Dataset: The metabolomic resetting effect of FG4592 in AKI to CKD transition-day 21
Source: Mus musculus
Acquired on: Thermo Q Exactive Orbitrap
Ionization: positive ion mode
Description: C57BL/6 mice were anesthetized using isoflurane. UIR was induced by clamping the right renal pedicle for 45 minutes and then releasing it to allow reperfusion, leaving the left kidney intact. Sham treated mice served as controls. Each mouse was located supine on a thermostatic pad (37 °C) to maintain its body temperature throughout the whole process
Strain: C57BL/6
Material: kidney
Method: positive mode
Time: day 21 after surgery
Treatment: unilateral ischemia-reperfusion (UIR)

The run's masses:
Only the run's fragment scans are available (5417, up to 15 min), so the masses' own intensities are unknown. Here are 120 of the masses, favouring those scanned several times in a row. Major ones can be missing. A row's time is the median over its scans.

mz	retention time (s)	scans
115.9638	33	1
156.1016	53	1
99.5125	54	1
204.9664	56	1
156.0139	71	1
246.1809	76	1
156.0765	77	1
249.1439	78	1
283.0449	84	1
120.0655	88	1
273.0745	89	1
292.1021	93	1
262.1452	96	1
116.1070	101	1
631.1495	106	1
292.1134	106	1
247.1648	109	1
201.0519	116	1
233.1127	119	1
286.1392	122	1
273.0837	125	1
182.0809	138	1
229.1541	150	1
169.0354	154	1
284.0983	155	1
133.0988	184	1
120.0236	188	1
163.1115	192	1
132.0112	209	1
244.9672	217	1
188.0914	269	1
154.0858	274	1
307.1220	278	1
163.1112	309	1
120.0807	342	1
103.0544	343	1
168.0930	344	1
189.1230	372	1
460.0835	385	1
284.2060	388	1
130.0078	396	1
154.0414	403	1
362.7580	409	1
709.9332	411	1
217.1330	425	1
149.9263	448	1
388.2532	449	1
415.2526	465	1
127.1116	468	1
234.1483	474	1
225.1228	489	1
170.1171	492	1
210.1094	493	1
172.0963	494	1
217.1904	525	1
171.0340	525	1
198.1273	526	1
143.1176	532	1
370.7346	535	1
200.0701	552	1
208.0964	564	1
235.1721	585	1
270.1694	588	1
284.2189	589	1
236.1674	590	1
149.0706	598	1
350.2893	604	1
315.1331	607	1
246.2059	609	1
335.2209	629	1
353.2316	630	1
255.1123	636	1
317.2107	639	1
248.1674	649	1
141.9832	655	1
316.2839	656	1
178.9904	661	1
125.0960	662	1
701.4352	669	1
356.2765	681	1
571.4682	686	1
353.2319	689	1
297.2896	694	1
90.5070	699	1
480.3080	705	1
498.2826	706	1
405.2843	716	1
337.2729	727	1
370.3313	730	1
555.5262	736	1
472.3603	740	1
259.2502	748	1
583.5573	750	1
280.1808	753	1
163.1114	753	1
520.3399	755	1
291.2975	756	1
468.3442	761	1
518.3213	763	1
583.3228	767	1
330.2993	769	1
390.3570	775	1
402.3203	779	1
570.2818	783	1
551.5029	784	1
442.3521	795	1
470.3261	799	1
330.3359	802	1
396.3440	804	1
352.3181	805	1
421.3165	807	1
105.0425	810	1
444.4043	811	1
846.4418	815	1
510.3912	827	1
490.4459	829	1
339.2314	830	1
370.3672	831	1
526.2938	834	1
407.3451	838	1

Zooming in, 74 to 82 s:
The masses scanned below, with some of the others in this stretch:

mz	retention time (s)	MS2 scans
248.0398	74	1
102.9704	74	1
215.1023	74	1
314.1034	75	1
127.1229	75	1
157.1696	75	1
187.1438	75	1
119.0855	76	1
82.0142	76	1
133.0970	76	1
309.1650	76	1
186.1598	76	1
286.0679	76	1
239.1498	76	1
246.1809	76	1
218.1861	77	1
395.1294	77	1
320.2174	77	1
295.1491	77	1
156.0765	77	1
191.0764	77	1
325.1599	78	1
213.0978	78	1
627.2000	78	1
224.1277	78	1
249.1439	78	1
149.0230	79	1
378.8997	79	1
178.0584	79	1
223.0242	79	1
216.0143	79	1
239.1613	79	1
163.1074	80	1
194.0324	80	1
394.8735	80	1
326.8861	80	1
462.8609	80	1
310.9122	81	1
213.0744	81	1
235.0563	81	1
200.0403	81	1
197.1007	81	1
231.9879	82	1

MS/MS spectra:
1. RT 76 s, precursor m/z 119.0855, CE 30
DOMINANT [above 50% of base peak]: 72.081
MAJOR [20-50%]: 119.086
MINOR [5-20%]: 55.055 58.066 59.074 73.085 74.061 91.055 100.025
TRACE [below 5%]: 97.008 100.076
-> Best ion formula, uncertain: C9H11+. May be an in-source fragment. The spectrum may be mixed.

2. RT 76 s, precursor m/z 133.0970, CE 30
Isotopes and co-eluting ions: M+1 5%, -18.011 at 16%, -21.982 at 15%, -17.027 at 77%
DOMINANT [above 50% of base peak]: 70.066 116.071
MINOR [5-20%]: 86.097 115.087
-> Likely Ornithine, NCCCC(N)C(=O)O (C5H12N2O2, [M+H]+). Likely class: Carboxylic acids and derivatives.
Peaks: m/z 70.066 C4H8N+ (CH5NO2 lost) | m/z 115.087 C5H11N2O+ (H2O lost) | m/z 116.071 C5H10NO2+ (NH3 lost)
Chance of each structure for C5H12N2O2 [M+H]+: 0.82 Ornithine, NCCCC(N)C(=O)O | 0.18 something else

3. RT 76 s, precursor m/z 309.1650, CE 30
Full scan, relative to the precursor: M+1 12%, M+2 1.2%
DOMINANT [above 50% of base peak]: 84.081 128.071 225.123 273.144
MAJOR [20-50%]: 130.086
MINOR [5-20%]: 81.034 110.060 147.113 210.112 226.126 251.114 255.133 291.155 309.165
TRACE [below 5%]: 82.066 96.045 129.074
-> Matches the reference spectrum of fructosyl-lysine. Formula C12H24N2O7, ion [M+H]+, structure OC(=O)C(N)CCCCNCC(=O)C(O)C(O)C(O)CO.
Peaks: m/z 81.034 C5H5O+ | m/z 82.066 C5H8N+ | m/z 84.081 C5H10N+ | m/z 96.045 C5H6NO+ | m/z 110.060 C6H8NO+ | m/z 128.071 C6H10NO2+ | m/z 130.086 C6H12NO2+ (piece *CCCCC(N)C(=O)O) | m/z 147.113 C6H15N2O2+ (piece *NCCCCC(N)C(=O)O) | m/z 225.123 C11H17N2O3+ | m/z 255.133 C12H19N2O4+ (3 H2O lost) | m/z 273.144 C12H21N2O5+ (2 H2O lost) | m/z 291.155 C12H23N2O6+ (H2O lost) | m/z 309.165 C12H25N2O7+ precursor

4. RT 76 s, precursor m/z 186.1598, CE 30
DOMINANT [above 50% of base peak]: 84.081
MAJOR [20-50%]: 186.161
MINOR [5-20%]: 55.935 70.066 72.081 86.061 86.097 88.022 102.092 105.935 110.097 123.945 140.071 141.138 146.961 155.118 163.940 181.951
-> Best ion formula, uncertain: C9H20N3O+. The spectrum may be mixed.
Peaks: m/z 70.066 C4H8N+ | m/z 72.081 C4H10N+ | m/z 84.081 C5H10N+ | m/z 86.061 C4H8NO+ | m/z 86.097 C5H12N+ | m/z 102.092 C5H12NO+ (C4H8N2 lost) | m/z 110.097 C7H12N+ (C2H8N2O lost) | m/z 141.138 C8H17N2+ (CH3NO lost) | m/z 155.118 C8H15N2O+ (CH5N lost) | m/z 186.161 C9H20N3O+ precursor

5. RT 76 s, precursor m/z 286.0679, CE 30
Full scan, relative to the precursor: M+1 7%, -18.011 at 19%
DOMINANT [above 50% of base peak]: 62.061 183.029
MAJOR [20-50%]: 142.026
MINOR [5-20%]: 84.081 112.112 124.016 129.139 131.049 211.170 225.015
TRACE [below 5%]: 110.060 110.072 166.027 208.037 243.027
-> Best ion formula, uncertain: C10H17KNO6+. Another ion of the same compound would help confirm this.
Peaks: m/z 62.061 C2H8NO+ | m/z 84.081 C5H10N+ | m/z 110.060 C6H8NO+ | m/z 112.112 C7H14N+ | m/z 124.016 C4H7KNO+ | m/z 131.049 C9H7O+ | m/z 142.026 C4H9KNO2+ | m/z 166.027 C6H9KNO2+ | m/z 183.029 C8H7O5+ | m/z 208.037 C8H11KNO3+ (C2H6O3 lost) | m/z 243.027 C8H12KO6+ (C2H5N lost)

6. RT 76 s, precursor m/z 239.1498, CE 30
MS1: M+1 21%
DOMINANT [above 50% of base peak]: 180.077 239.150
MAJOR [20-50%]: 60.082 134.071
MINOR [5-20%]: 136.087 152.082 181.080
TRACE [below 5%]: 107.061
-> Composition C11H19N4O2+; not identified further.
Peaks: m/z 60.082 C3H10N+ | m/z 107.061 C6H7N2+ | m/z 134.071 C7H8N3+ | m/z 136.087 C7H10N3+ | m/z 152.082 C7H10N3O+ (C4H9NO lost) | m/z 180.077 C8H10N3O2+ (C3H9N lost) | m/z 239.150 C11H19N4O2+ precursor

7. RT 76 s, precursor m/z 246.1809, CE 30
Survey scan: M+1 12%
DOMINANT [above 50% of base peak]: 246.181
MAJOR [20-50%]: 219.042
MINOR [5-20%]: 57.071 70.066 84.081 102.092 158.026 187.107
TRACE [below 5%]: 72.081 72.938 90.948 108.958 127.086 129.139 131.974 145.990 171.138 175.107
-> Losses from the precursor: C3H9N to 187.107. Low-mass fragments fit 171.138 C10H19O2+, 129.139 C7H17N2+, 102.092 C5H12NO+, 84.081 C5H10N+, 72.081 C4H10N+, 70.066 C4H8N+, 57.071 C4H9+. Often a marker: 84.081 (lysine or pipecolate immonium), 70.066 (proline immonium); isomers are possible.

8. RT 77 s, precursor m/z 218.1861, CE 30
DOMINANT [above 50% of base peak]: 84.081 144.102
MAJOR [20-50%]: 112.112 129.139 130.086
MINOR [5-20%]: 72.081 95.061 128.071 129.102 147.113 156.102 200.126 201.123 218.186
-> Likely formula C10H23N3O2 ([M+H]+, ion C10H24N3O2+).
Peaks: m/z 72.081 C4H10N+ | m/z 84.081 C5H10N+ | m/z 95.061 C5H7N2+ | m/z 112.112 C7H14N+ | m/z 129.102 C6H13N2O+ (C4H11NO lost) | m/z 129.139 C7H17N2+ (C3H7NO2 lost) | m/z 130.086 C6H12NO2+ (C4H12N2 lost) | m/z 144.102 C7H14NO2+ (C3H10N2 lost) | m/z 147.113 C6H15N2O2+ (C4H9N lost) | m/z 218.186 C10H24N3O2+ precursor
Chance of each structure for C10H23N3O2 [M+H]+: 0.08 Spermic acid 1, NCCCNCCCCNCCC(=O)O | 0.04 NCCCCNCCCNCCC(=O)O (in silico) | 0.03 N-[4-(3-aminopropylamino)butyl]-2-hydroxypropanamide, CC(O)C(=O)NCCCCNCCCN (in silico) | 0.85 something else

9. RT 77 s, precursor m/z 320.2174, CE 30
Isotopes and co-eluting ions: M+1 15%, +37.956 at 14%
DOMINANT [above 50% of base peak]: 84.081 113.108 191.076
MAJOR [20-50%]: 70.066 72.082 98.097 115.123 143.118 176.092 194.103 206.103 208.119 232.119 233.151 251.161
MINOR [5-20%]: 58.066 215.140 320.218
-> Best ion formula, uncertain: C14H30N3O5+.
Peaks: m/z 58.066 C3H8N+ | m/z 70.066 C4H8N+ | m/z 72.082 C4H10N+ | m/z 84.081 C5H10N+ | m/z 98.097 C6H12N+ | m/z 113.108 C6H13N2+ | m/z 115.123 C6H15N2+ | m/z 143.118 C7H15N2O+ | m/z 176.092 C7H14NO4+ | m/z 194.103 C7H16NO5+ | m/z 206.103 C8H16NO5+ | m/z 208.119 C8H18NO5+ | m/z 215.140 C10H19N2O3+ | m/z 232.119 C10H18NO5+ (C4H12N2 lost) | m/z 233.151 C10H21N2O4+ (C4H9NO lost) | m/z 251.161 C10H23N2O5+ (C4H7N lost) | m/z 320.218 C14H30N3O5+ precursor

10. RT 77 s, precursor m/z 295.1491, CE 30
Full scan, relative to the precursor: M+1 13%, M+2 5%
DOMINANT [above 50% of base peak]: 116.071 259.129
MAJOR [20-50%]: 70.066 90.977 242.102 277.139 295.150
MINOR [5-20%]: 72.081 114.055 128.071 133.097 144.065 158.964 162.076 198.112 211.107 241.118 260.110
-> Likely formula C11H22N2O7 ([M+H]+, ion C11H23N2O7+).
Peaks: m/z 70.066 C4H8N+ | m/z 72.081 C4H10N+ | m/z 114.055 C5H8NO2+ | m/z 116.071 C5H10NO2+ | m/z 128.071 C6H10NO2+ | m/z 133.097 C5H13N2O2+ | m/z 144.065 C6H10NO3+ | m/z 162.076 C6H12NO4+ | m/z 198.112 C10H16NO3+ | m/z 211.107 C10H15N2O3+ | m/z 241.118 C11H17N2O4+ (3 H2O lost) | m/z 242.102 C11H16NO5+ (2 H2O + NH3 lost) | m/z 259.129 C11H19N2O5+ (2 H2O lost) | m/z 277.139 C11H21N2O6+ (H2O lost) | m/z 295.150 C11H23N2O7+ precursor
Chance of each structure for C11H22N2O7 [M+H]+: 0.15 NCCCC(NCC(=O)C(O)C(O)C(O)CO)C(=O)O | 0.12 NC(CCCNCC(=O)C(O)C(O)C(O)CO)C(=O)O (in silico) | 0.04 NC(CCCNCC1(O)OCC(O)C(O)C1O)C(=O)O | 0.69 something else

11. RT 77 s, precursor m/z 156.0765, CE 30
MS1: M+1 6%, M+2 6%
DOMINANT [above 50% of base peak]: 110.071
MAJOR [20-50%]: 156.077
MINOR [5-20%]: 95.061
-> Composition C6H10N3O2+; not identified further.
Peaks: m/z 95.061 C5H7N2+ (CH3NO2 lost) | m/z 110.071 C5H8N3+ (CH2O2 lost) | m/z 156.077 C6H10N3O2+ precursor

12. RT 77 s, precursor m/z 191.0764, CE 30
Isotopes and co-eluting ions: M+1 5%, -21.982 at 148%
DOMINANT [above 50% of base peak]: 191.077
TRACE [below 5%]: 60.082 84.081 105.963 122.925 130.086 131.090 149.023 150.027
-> No confident match or formula.

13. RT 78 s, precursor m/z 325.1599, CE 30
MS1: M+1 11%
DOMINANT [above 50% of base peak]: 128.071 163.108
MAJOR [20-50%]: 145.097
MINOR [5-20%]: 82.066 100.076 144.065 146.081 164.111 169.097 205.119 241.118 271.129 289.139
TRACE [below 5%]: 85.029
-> Likely 5-(beta-galactosyloxy)-lysine, NCC(CCC(N)C(=O)O)OC1OC(CO)C(O)C(O)C1O or a close isomer (C12H24N2O8, [M+H]+).
Peaks: m/z 82.066 C5H8N+ | m/z 85.029 C4H5O2+ | m/z 100.076 C5H10NO+ | m/z 128.071 C6H10NO2+ | m/z 144.065 C6H10NO3+ | m/z 145.097 C6H13N2O2+ | m/z 146.081 C6H12NO3+ | m/z 163.108 C6H15N2O3+ | m/z 169.097 C8H13N2O2+ | m/z 205.119 C8H17N2O4+ | m/z 271.129 C12H19N2O5+ (3 H2O lost) | m/z 289.139 C12H21N2O6+ (2 H2O lost)

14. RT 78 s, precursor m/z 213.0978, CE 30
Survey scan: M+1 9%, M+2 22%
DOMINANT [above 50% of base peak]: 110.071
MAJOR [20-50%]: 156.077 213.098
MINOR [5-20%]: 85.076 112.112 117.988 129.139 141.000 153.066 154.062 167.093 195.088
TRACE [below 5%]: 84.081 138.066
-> [M+H]+ of C8H12N4O3; a weak lead is Histidylglycine, NC(Cc1c[nH]cn1)C(=O)NCC(=O)O or something close to it. Likely class: Carboxylic acids and derivatives.
Peaks: m/z 84.081 C5H10N+ | m/z 85.076 C4H9N2+ | m/z 110.071 C5H8N3+ | m/z 138.066 C6H8N3O+ (C2H5NO2 lost) | m/z 153.066 C7H9N2O2+ (CH4N2O lost) | m/z 154.062 C6H8N3O2+ (C2H5NO lost) | m/z 156.077 C6H10N3O2+ (C2H3NO lost) | m/z 167.093 C7H11N4O+ (CH2O2 lost) | m/z 195.088 C8H11N4O2+ (H2O lost) | m/z 213.098 C8H13N4O3+ precursor

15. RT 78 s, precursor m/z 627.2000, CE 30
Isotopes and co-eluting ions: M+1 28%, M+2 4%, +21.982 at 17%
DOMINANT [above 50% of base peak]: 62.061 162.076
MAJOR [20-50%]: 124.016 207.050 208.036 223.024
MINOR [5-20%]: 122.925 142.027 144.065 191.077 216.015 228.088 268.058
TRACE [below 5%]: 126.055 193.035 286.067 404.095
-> Low-mass fragments fit 144.065 C6H10NO3+, 62.061 C2H8NO+.

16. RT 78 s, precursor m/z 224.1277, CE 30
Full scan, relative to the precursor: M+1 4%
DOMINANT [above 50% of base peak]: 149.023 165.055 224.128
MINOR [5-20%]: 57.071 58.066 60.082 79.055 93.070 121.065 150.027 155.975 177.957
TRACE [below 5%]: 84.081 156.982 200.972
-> Best ion formula, uncertain: C12H18NO3+.
Peaks: m/z 57.071 C4H9+ | m/z 58.066 C3H8N+ | m/z 60.082 C3H10N+ | m/z 79.055 C6H7+ | m/z 84.081 C5H10N+ | m/z 93.070 C7H9+ | m/z 121.065 C8H9O+ | m/z 165.055 C9H9O3+ (C3H9N lost) | m/z 224.128 C12H18NO3+ precursor

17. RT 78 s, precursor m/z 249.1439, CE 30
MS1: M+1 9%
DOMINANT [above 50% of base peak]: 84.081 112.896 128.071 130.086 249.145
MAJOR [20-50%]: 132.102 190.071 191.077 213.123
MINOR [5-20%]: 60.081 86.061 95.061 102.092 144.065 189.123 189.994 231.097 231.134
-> Best ion formula, uncertain: C10H21N2O5+.
Peaks: m/z 60.081 C3H10N+ | m/z 84.081 C5H10N+ | m/z 86.061 C4H8NO+ | m/z 95.061 C5H7N2+ | m/z 102.092 C5H12NO+ | m/z 128.071 C6H10NO2+ | m/z 130.086 C6H12NO2+ | m/z 132.102 C6H14NO2+ | m/z 144.065 C6H10NO3+ | m/z 189.123 C8H17N2O3+ (C2H4O2 lost) | m/z 190.071 C7H12NO5+ (C3H9N lost) | m/z 213.123 C10H17N2O3+ (2 H2O lost) | m/z 231.134 C10H19N2O4+ (H2O lost) | m/z 249.145 C10H21N2O5+ precursor

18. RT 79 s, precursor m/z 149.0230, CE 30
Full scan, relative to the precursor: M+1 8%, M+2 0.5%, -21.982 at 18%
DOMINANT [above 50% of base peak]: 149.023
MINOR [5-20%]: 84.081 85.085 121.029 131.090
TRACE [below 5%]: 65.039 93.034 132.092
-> Losses from the precursor: CO to 121.029. Low-mass fragments fit 93.034 C6H5O+, 65.039 C5H5+.

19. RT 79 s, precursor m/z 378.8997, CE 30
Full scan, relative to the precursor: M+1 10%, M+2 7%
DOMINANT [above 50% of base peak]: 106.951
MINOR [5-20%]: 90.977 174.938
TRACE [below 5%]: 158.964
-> Likely inorganic or metal-containing ion.

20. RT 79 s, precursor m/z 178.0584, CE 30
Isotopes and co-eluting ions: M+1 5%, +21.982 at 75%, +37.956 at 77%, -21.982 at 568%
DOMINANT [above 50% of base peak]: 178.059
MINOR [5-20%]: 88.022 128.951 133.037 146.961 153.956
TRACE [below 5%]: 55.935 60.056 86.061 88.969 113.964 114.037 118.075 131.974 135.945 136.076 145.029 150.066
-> [M+Na]+ of C6H9N3O2; a weak lead is histidine, NC(Cc1c[nH]cn1)C(=O)O or something close to it.

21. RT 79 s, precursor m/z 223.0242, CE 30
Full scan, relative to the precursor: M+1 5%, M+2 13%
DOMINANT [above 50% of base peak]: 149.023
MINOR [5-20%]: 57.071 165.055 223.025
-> Best ion formula, uncertain: C10H7O6+.
Peaks: m/z 149.023 C8H5O3+ (C2H2O3 lost) | m/z 223.025 C10H7O6+ precursor

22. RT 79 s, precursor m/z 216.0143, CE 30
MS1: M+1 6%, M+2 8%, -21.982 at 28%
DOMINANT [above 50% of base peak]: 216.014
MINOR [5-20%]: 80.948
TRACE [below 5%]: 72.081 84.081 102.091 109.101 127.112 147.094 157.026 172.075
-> Composition C6H8KN3NaO2+; not identified further. Another ion of the same compound would help confirm this.

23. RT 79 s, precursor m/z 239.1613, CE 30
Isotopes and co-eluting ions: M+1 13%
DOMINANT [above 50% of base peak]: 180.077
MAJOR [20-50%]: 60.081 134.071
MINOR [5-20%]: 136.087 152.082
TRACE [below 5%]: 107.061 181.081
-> Low-mass fragments fit 152.082 C7H10N3O+, 136.087 C7H10N3+, 134.071 C7H8N3+, 60.081 C3H10N+.

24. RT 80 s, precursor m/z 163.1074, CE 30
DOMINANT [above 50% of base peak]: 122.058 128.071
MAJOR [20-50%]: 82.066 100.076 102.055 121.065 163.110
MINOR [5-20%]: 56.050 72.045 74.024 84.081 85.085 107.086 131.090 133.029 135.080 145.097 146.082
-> Likely formula C6H14N2O3 ([M+H]+, ion C6H15N2O3+). The spectrum may be mixed.
Peaks: m/z 56.050 C3H6N+ | m/z 72.045 C3H6NO+ (C3H9NO2 lost) | m/z 74.024 C2H4NO2+ (C4H11NO lost) | m/z 82.066 C5H8N+ | m/z 84.081 C5H10N+ (CH5NO3 lost) | m/z 100.076 C5H10NO+ (CH5NO2 lost) | m/z 102.055 C4H8NO2+ (C2H7NO lost) | m/z 128.071 C6H10NO2+ (H2O + NH3 lost) | m/z 145.097 C6H13N2O2+ (H2O lost) | m/z 146.082 C6H12NO3+ (NH3 lost) | m/z 163.110 C6H15N2O3+ precursor
Chance of each structure for C6H14N2O3 [M+H]+: 0.35 5-hydroxylysine, NCC(O)CCC(N)C(=O)O | 0.04 3-hydroxylysine, NCCCC(O)C(N)C(=O)O | 0.61 something else

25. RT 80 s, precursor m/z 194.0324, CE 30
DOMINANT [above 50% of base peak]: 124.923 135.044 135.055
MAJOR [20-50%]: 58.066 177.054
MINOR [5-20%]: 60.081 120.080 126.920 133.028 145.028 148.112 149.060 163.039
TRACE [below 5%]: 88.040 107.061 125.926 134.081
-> Appears at about the same time as scan 20, and the two masses fit one molecule, C6H9N3O2, as [M+Na]+ there and [M+K]+ here. The ion is then C6H9KN3O2+.

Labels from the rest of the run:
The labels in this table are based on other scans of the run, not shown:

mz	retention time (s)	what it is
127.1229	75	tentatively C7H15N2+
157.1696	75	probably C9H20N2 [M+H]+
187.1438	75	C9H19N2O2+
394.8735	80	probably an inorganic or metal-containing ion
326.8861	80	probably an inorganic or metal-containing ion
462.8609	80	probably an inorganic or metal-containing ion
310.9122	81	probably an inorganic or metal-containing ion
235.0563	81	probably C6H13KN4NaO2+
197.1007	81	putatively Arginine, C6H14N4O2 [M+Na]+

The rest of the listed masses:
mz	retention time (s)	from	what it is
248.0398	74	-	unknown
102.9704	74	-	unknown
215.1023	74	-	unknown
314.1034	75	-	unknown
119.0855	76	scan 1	tentatively C9H11+ (the spectrum may be mixed)
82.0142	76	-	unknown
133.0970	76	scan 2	likely Ornithine, C5H12N2O2 [M+H]+
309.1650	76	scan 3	putatively fructosyl-lysine, C12H24N2O7 [M+H]+
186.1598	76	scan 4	tentatively C9H20N3O+ (the spectrum may be mixed)
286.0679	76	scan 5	tentatively C10H17KNO6+
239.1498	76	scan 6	C11H19N4O2+
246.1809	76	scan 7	unknown
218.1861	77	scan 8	probably C10H23N3O2 [M+H]+
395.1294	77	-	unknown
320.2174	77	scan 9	tentatively C14H30N3O5+
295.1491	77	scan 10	probably C11H22N2O7 [M+H]+
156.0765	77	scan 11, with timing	probably [M+H]+ of the molecule that gives 178.0584 (tentatively histidine or an isomer)
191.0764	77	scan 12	unknown
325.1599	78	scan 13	likely 5-(beta-galactosyloxy)-lysine or an isomer, C12H24N2O8 [M+H]+
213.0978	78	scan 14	tentatively Histidylglycine or an isomer, C8H12N4O3 [M+H]+
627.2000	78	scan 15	unknown
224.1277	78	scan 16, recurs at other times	tentatively C12H18NO3+ (perhaps background, or a peak's tail)
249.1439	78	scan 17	tentatively C10H21N2O5+
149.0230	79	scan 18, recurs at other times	unknown (perhaps background, or a peak's tail)
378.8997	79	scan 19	probably an inorganic or metal-containing ion
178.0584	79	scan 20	tentatively histidine or an isomer, C6H9N3O2 [M+Na]+
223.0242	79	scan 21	tentatively C10H7O6+
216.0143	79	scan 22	probably C6H8KN3NaO2+
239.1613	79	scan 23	unknown
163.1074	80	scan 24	probably C6H14N2O3 [M+H]+ (the spectrum may be mixed)
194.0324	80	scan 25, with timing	probably [M+K]+ of the molecule that gives 178.0584 (tentatively histidine or an isomer)
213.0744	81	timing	probably [M+K]+ of the molecule that gives 197.1007 (putatively Arginine)
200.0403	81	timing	probably [M+2Na-H]+ of the molecule that gives 178.0584 (tentatively histidine or an isomer)
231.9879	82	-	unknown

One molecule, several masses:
- At 79 s, 4 masses probably come from one molecule, tentatively histidine or an isomer (C6H9N3O2): 178.0584 [M+Na]+, 156.0765 [M+H]+, 194.0324 [M+K]+ and 200.0403 [M+2Na-H]+.
- At 81 s, 2 masses probably come from one molecule, putatively Arginine (C6H14N4O2): 197.1007 [M+Na]+ and 213.0744 [M+K]+.